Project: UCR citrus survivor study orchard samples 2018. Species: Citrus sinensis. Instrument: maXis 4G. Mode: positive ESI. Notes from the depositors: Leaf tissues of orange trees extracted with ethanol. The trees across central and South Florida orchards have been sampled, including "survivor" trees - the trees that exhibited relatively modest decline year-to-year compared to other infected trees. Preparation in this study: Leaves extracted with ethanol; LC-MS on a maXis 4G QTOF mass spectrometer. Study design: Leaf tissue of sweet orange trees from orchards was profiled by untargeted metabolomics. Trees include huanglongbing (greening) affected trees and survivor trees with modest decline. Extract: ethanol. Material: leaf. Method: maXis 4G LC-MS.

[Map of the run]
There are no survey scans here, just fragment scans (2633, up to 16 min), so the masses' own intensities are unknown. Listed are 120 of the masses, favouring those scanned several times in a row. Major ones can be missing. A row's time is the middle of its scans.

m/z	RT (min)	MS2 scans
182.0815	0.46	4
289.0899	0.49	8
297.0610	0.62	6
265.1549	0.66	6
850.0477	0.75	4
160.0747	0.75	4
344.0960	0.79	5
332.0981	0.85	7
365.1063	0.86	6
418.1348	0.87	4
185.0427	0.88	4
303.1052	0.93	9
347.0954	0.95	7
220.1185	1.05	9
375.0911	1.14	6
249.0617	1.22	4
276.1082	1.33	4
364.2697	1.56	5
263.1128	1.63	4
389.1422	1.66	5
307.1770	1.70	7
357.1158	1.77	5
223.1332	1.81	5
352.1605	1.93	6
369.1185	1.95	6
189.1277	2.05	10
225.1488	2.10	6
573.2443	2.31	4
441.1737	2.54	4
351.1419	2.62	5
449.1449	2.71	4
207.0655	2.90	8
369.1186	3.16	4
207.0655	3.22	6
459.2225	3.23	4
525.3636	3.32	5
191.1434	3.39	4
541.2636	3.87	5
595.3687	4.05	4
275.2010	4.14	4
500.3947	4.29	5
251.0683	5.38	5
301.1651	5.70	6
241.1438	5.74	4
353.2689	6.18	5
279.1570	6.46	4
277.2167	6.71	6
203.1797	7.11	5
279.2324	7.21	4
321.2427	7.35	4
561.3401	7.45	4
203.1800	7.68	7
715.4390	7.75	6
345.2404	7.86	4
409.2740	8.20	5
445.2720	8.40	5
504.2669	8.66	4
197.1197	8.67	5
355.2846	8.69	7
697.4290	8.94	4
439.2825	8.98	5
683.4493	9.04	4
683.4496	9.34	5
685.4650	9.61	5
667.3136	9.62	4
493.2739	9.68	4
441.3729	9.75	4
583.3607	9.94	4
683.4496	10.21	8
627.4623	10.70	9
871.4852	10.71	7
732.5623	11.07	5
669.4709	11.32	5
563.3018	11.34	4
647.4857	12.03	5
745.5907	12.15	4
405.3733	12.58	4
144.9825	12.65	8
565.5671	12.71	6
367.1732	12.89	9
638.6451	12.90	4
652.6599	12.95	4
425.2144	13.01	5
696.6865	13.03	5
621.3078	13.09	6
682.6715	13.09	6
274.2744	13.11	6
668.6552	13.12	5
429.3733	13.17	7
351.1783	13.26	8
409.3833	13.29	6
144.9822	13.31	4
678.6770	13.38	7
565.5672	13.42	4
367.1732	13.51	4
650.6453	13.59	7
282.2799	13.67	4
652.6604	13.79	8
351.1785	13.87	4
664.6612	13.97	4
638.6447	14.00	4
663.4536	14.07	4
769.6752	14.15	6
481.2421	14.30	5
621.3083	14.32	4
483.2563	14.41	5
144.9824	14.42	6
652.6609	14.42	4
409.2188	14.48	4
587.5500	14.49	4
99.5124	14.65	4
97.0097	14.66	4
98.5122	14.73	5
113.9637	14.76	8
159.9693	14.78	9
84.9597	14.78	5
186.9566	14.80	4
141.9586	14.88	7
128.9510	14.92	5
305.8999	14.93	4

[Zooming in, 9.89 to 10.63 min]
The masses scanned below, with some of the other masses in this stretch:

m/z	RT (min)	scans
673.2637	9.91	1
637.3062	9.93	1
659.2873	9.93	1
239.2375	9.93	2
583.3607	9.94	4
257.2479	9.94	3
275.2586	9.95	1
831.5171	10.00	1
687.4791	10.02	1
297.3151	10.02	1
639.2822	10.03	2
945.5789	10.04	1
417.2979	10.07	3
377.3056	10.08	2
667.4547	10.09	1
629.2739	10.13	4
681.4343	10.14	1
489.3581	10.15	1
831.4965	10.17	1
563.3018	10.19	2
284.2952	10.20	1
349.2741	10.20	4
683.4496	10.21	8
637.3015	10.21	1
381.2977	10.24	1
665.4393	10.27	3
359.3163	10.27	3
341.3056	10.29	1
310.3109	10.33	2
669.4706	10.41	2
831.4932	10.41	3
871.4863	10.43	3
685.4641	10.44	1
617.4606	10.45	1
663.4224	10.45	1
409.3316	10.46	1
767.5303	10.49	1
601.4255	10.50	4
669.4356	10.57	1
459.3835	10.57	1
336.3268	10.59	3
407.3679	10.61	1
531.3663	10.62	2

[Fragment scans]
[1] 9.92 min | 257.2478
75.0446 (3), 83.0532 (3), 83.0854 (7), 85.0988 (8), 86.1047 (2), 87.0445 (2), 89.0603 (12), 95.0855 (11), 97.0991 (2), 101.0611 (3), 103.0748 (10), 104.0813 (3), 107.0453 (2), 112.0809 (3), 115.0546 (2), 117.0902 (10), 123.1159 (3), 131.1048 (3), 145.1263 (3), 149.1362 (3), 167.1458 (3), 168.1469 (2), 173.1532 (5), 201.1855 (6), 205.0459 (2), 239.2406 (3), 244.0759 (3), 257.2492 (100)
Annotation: Composition C16H33O2+; not identified further.

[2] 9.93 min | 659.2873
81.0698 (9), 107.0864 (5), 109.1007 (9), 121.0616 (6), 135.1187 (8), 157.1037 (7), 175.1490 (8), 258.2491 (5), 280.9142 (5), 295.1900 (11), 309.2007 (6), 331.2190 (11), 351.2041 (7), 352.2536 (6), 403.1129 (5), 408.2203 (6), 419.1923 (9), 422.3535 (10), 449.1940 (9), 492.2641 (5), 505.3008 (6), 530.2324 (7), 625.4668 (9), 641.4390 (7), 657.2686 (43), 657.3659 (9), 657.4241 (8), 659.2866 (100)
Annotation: Fragments with one fitting formula: 109.1007 C8H13+, 81.0698 C6H9+. Formula: undetermined. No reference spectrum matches.

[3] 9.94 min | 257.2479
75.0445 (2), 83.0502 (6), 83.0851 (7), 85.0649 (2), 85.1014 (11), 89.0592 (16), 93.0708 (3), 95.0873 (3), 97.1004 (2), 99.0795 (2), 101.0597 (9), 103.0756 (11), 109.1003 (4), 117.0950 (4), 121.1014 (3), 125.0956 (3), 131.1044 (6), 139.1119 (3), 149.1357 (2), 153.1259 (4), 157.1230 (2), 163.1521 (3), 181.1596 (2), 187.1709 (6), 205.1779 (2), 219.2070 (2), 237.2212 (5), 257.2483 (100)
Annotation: Composition C16H33O2+; not identified further. Likely class: Fatty Acyls.
Assigned peaks:
  75.0445 C3H7O2+
  83.0851 C6H11+
  85.0649 C5H9O+
  85.1014 C6H13+
  93.0708 C7H9+
  97.1004 C7H13+
  101.0597 C5H9O2+
  103.0756 C5H11O2+
  121.1014 C9H13+
  125.0956 C8H13O+
  139.1119 C9H15O+
  157.1230 C9H17O2+
  257.2483 C16H33O2+ precursor

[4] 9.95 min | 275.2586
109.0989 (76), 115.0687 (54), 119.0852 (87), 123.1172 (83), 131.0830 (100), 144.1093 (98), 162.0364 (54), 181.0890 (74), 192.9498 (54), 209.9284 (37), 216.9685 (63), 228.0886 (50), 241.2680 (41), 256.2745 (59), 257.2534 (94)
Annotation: Ion formula probably C16H35O3+. Another ion of the same compound would help confirm this.

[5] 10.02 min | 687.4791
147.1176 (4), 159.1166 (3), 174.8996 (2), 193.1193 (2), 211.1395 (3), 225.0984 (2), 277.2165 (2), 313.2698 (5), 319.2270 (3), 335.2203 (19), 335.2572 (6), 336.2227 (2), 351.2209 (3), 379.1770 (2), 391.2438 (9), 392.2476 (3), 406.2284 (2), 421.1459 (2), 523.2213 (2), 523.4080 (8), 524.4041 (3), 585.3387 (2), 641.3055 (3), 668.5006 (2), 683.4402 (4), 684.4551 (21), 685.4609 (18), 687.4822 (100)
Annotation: Fragments with one fitting formula: 159.1166 C12H15+, 147.1176 C11H15+. Formula: undetermined. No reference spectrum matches.

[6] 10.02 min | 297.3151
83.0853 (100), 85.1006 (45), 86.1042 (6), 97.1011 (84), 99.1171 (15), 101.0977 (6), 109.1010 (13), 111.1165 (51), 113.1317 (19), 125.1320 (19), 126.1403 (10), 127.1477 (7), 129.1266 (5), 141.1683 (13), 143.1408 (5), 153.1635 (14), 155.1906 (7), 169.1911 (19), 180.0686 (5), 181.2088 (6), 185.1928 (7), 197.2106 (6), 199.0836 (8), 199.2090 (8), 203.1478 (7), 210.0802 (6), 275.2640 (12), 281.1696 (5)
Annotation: Composition C20H41O+; not identified further.
Assigned peaks:
  83.0853 C6H11+
  85.1006 C6H13+
  97.1011 C7H13+
  99.1171 C7H15+
  109.1010 C8H13+
  111.1165 C8H15+
  113.1317 C8H17+
  125.1320 C9H17+
  127.1477 C9H19+
  129.1266 C8H17O+
  153.1635 C11H21+

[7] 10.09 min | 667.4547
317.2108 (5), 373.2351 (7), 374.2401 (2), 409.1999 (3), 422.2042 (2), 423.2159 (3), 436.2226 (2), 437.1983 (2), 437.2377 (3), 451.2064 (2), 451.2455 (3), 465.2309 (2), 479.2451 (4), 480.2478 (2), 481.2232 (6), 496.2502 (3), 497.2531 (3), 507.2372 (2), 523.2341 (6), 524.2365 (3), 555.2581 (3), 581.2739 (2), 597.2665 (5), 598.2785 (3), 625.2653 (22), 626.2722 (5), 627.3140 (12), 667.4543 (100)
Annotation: Ion formula probably C39H64NaO7+. A better scan would help confirm this.

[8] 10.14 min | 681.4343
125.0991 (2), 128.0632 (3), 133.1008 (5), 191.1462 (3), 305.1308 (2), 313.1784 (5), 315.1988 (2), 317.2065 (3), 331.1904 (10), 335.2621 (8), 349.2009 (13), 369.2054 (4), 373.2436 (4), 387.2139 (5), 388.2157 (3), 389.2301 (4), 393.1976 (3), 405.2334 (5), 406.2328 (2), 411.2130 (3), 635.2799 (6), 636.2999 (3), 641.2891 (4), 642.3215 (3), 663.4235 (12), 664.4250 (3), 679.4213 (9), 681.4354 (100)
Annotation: Losses from the precursor: H2O to 663.4235. Fragments with one fitting formula: 133.1008 C10H13+. Formula: undetermined. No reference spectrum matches.

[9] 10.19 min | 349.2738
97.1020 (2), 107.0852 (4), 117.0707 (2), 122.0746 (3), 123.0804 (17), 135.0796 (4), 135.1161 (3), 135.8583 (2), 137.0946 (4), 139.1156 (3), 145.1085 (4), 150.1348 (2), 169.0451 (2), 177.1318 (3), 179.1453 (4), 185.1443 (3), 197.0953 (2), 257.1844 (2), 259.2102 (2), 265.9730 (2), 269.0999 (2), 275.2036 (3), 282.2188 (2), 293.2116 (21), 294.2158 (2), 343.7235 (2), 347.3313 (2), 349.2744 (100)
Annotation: Composition C22H37O3+; not identified further.
Assigned peaks:
  97.1020 C7H13+
  107.0852 C8H11+
  117.0707 C9H9+
  123.0804 C8H11O+
  135.0796 C9H11O+
  135.1161 C10H15+
  293.2116 C18H29O3+ loss of C4H8
  349.2744 C22H37O3+ precursor
Structure candidates for C22H36O3 [M+H]+, most likely first:
  CCCC=Cc1oc(CCCCCCCCCCC(=O)O)c(C)c1C (0.07)
  12,15-Epoxy-13,14-dimethyleicosa-10,12,14-trienoic acid, CCCCCc1oc(C=CCCCCCCCCC(=O)O)c(C)c1C (0.03)
  not listed (0.90)

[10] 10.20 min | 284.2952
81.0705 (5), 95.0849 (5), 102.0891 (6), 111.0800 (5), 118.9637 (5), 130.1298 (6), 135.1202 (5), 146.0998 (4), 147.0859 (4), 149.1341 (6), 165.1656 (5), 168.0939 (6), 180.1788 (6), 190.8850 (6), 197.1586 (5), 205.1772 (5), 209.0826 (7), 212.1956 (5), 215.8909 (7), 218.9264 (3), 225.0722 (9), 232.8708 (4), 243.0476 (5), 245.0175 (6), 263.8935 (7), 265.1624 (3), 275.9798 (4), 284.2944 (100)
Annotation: Ion formula probably C18H38NO+.

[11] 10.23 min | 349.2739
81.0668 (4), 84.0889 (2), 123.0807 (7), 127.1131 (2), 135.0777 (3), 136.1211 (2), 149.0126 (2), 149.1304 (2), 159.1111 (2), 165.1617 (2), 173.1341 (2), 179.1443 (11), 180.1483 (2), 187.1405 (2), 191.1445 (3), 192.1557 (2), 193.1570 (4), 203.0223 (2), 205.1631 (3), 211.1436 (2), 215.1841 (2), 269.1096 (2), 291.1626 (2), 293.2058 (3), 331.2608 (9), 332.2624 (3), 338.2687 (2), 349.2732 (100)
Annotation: Ion formula probably C22H37O3+.

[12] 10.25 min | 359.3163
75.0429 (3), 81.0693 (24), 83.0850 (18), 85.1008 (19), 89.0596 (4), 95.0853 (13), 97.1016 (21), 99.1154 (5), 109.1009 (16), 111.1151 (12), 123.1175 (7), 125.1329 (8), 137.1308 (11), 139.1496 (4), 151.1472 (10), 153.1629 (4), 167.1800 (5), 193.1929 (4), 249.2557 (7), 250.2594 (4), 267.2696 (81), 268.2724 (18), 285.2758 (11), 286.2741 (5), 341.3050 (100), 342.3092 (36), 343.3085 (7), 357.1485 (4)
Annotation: Likely the lipid MG 18:0 (C21H42O4, [M+H]+).
Assigned peaks:
  81.0693 C6H9+
  83.0850 C6H11+
  85.1008 C6H13+
  95.0853 C7H11+
  97.1016 C7H13+
  109.1009 C8H13+
  123.1175 C9H15+
  125.1329 C9H17+
  167.1800 C12H23+
  341.3050 C21H41O3+ loss of H2O

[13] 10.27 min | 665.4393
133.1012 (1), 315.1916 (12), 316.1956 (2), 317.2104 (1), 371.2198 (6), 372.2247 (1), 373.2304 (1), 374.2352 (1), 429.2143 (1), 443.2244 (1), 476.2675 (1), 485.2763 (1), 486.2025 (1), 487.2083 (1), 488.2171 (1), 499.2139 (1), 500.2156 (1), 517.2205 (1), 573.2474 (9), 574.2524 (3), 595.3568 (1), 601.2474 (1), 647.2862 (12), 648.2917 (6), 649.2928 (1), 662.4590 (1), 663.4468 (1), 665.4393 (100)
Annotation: Ion formula probably C39H62NaO7+. Another ion of the same compound would help confirm this.

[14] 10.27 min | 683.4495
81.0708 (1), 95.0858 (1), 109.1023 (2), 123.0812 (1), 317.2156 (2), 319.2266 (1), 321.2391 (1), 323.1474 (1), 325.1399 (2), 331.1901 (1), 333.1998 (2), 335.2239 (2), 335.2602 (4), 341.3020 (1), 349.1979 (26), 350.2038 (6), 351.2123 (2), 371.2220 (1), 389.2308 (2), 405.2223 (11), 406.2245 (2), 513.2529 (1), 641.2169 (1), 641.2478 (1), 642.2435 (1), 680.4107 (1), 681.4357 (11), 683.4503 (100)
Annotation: Ion formula probably C39H64NaO8+.

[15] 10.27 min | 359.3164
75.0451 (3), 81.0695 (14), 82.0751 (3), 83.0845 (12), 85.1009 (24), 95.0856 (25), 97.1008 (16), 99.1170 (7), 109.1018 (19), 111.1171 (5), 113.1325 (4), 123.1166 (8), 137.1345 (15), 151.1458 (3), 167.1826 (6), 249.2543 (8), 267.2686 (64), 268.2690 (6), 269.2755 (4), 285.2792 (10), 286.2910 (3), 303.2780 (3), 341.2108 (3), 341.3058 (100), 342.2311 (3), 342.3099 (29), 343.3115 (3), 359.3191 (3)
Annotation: Level 3: C21H42O4 | [M+H]+ | MG 18:0 or isomer. Class: monoacylglycerol.
Assigned peaks:
  75.0451 C3H7O2+
  81.0695 C6H9+
  85.1009 C6H13+
  95.0856 C7H11+
  97.1008 C7H13+
  99.1170 C7H15+
  109.1018 C8H13+
  111.1171 C8H15+
  123.1166 C9H15+
  267.2686 C18H35O+ loss of C3H8O3
  285.2792 C18H37O2+ loss of C3H6O2
  341.3058 C21H41O3+ loss of H2O
  359.3191 C21H43O4+ precursor

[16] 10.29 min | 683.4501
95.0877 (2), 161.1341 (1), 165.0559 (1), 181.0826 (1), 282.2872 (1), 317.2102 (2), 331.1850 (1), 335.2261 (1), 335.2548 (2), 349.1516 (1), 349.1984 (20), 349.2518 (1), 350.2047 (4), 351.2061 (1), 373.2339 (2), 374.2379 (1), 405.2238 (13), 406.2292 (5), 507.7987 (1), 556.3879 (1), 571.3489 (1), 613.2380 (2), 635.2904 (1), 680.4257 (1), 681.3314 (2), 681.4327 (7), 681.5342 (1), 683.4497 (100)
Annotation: Ion formula probably C39H64NaO8+.
Assigned peaks:
  335.2548 C19H36NaO3+
  349.1984 C18H30NaO5+
  373.2339 C21H34NaO4+
  405.2238 C21H34NaO6+
  683.4497 C39H64NaO8+ precursor

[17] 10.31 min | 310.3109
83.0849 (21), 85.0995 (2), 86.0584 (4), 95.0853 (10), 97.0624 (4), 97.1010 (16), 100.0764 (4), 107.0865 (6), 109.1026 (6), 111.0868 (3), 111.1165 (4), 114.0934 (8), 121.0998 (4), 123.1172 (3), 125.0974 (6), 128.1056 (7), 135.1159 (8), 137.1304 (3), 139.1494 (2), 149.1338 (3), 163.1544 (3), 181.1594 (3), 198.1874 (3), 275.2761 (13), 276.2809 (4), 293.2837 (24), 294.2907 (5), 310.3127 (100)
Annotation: Losses from the precursor: NH3 to 293.2837. Fragments with one fitting formula: 123.1172 C9H15+, 111.1165 C8H15+, 100.0764 C5H10NO+, 97.1010 C7H13+, 95.0853 C7H11+. Formula: undetermined. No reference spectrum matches.

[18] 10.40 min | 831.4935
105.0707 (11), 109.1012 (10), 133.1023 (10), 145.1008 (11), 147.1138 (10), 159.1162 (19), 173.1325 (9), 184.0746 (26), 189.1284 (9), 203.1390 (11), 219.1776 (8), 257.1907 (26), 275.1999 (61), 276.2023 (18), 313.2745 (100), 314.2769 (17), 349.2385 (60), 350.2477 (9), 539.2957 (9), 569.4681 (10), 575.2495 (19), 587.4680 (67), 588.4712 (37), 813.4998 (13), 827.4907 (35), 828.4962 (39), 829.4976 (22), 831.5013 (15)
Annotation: Fragments with one fitting formula: 173.1325 C13H17+, 145.1008 C11H13+, 109.1012 C8H13+. Formula: undetermined. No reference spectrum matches.

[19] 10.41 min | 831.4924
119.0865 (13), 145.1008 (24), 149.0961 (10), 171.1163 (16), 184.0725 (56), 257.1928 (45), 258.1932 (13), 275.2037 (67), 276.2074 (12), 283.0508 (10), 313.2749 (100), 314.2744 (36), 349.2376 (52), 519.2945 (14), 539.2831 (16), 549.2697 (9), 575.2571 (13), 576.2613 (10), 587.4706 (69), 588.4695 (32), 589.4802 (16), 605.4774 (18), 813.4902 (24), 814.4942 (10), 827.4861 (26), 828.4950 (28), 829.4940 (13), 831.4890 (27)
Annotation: Fragments with one fitting formula: 149.0961 C10H13O+, 145.1008 C11H13+. Formula: undetermined. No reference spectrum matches.

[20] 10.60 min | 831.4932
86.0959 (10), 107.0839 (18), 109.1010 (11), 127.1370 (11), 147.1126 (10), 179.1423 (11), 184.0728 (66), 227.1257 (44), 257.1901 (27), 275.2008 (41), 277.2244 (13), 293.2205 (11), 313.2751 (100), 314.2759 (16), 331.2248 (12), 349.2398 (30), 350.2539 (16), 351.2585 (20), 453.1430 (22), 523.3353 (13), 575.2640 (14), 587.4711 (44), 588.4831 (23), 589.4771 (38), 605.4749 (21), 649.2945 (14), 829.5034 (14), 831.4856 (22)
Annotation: Fragments with one fitting formula: 147.1126 C6H15N2O2+, 109.1010 C8H13+, 86.0959 C5H12N+. Formula: undetermined. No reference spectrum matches.

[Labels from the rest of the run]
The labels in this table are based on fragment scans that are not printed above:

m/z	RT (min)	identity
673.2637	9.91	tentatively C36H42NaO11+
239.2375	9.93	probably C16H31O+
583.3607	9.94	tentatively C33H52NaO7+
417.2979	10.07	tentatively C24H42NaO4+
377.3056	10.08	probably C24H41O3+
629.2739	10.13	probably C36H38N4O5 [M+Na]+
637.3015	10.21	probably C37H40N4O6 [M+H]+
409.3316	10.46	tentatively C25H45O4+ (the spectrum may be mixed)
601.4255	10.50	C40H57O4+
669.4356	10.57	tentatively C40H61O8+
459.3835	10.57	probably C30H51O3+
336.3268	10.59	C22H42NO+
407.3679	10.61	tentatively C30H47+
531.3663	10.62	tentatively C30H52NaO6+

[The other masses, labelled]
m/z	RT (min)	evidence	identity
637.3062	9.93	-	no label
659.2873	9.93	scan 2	no label
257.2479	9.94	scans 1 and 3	probably C16H33O2+
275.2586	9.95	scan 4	tentatively C16H35O3+
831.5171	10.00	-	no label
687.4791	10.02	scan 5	no label
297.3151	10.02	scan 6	C20H41O+
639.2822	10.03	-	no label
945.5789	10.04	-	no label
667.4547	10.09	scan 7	tentatively C39H64NaO7+
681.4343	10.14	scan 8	no label
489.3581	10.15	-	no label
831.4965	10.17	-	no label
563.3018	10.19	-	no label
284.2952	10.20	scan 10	tentatively C18H38NO+
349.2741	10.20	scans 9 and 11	C22H37O3+
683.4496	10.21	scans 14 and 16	tentatively C39H64NaO8+
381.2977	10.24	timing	probably [M+Na]+ of the molecule that gives 359.3163 (likely MG 18:0)
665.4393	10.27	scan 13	tentatively C39H62NaO7+
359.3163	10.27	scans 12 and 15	likely MG 18:0, C21H42O4 [M+H]+
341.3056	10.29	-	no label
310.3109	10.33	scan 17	no label
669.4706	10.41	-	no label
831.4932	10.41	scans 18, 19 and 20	no label
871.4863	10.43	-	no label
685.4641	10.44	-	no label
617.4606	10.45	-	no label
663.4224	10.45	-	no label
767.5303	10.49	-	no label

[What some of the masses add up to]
- At 10.27 min, 2 masses probably come from one molecule, likely MG 18:0 (C21H42O4): 359.3163 [M+H]+ and 381.2977 [M+Na]+.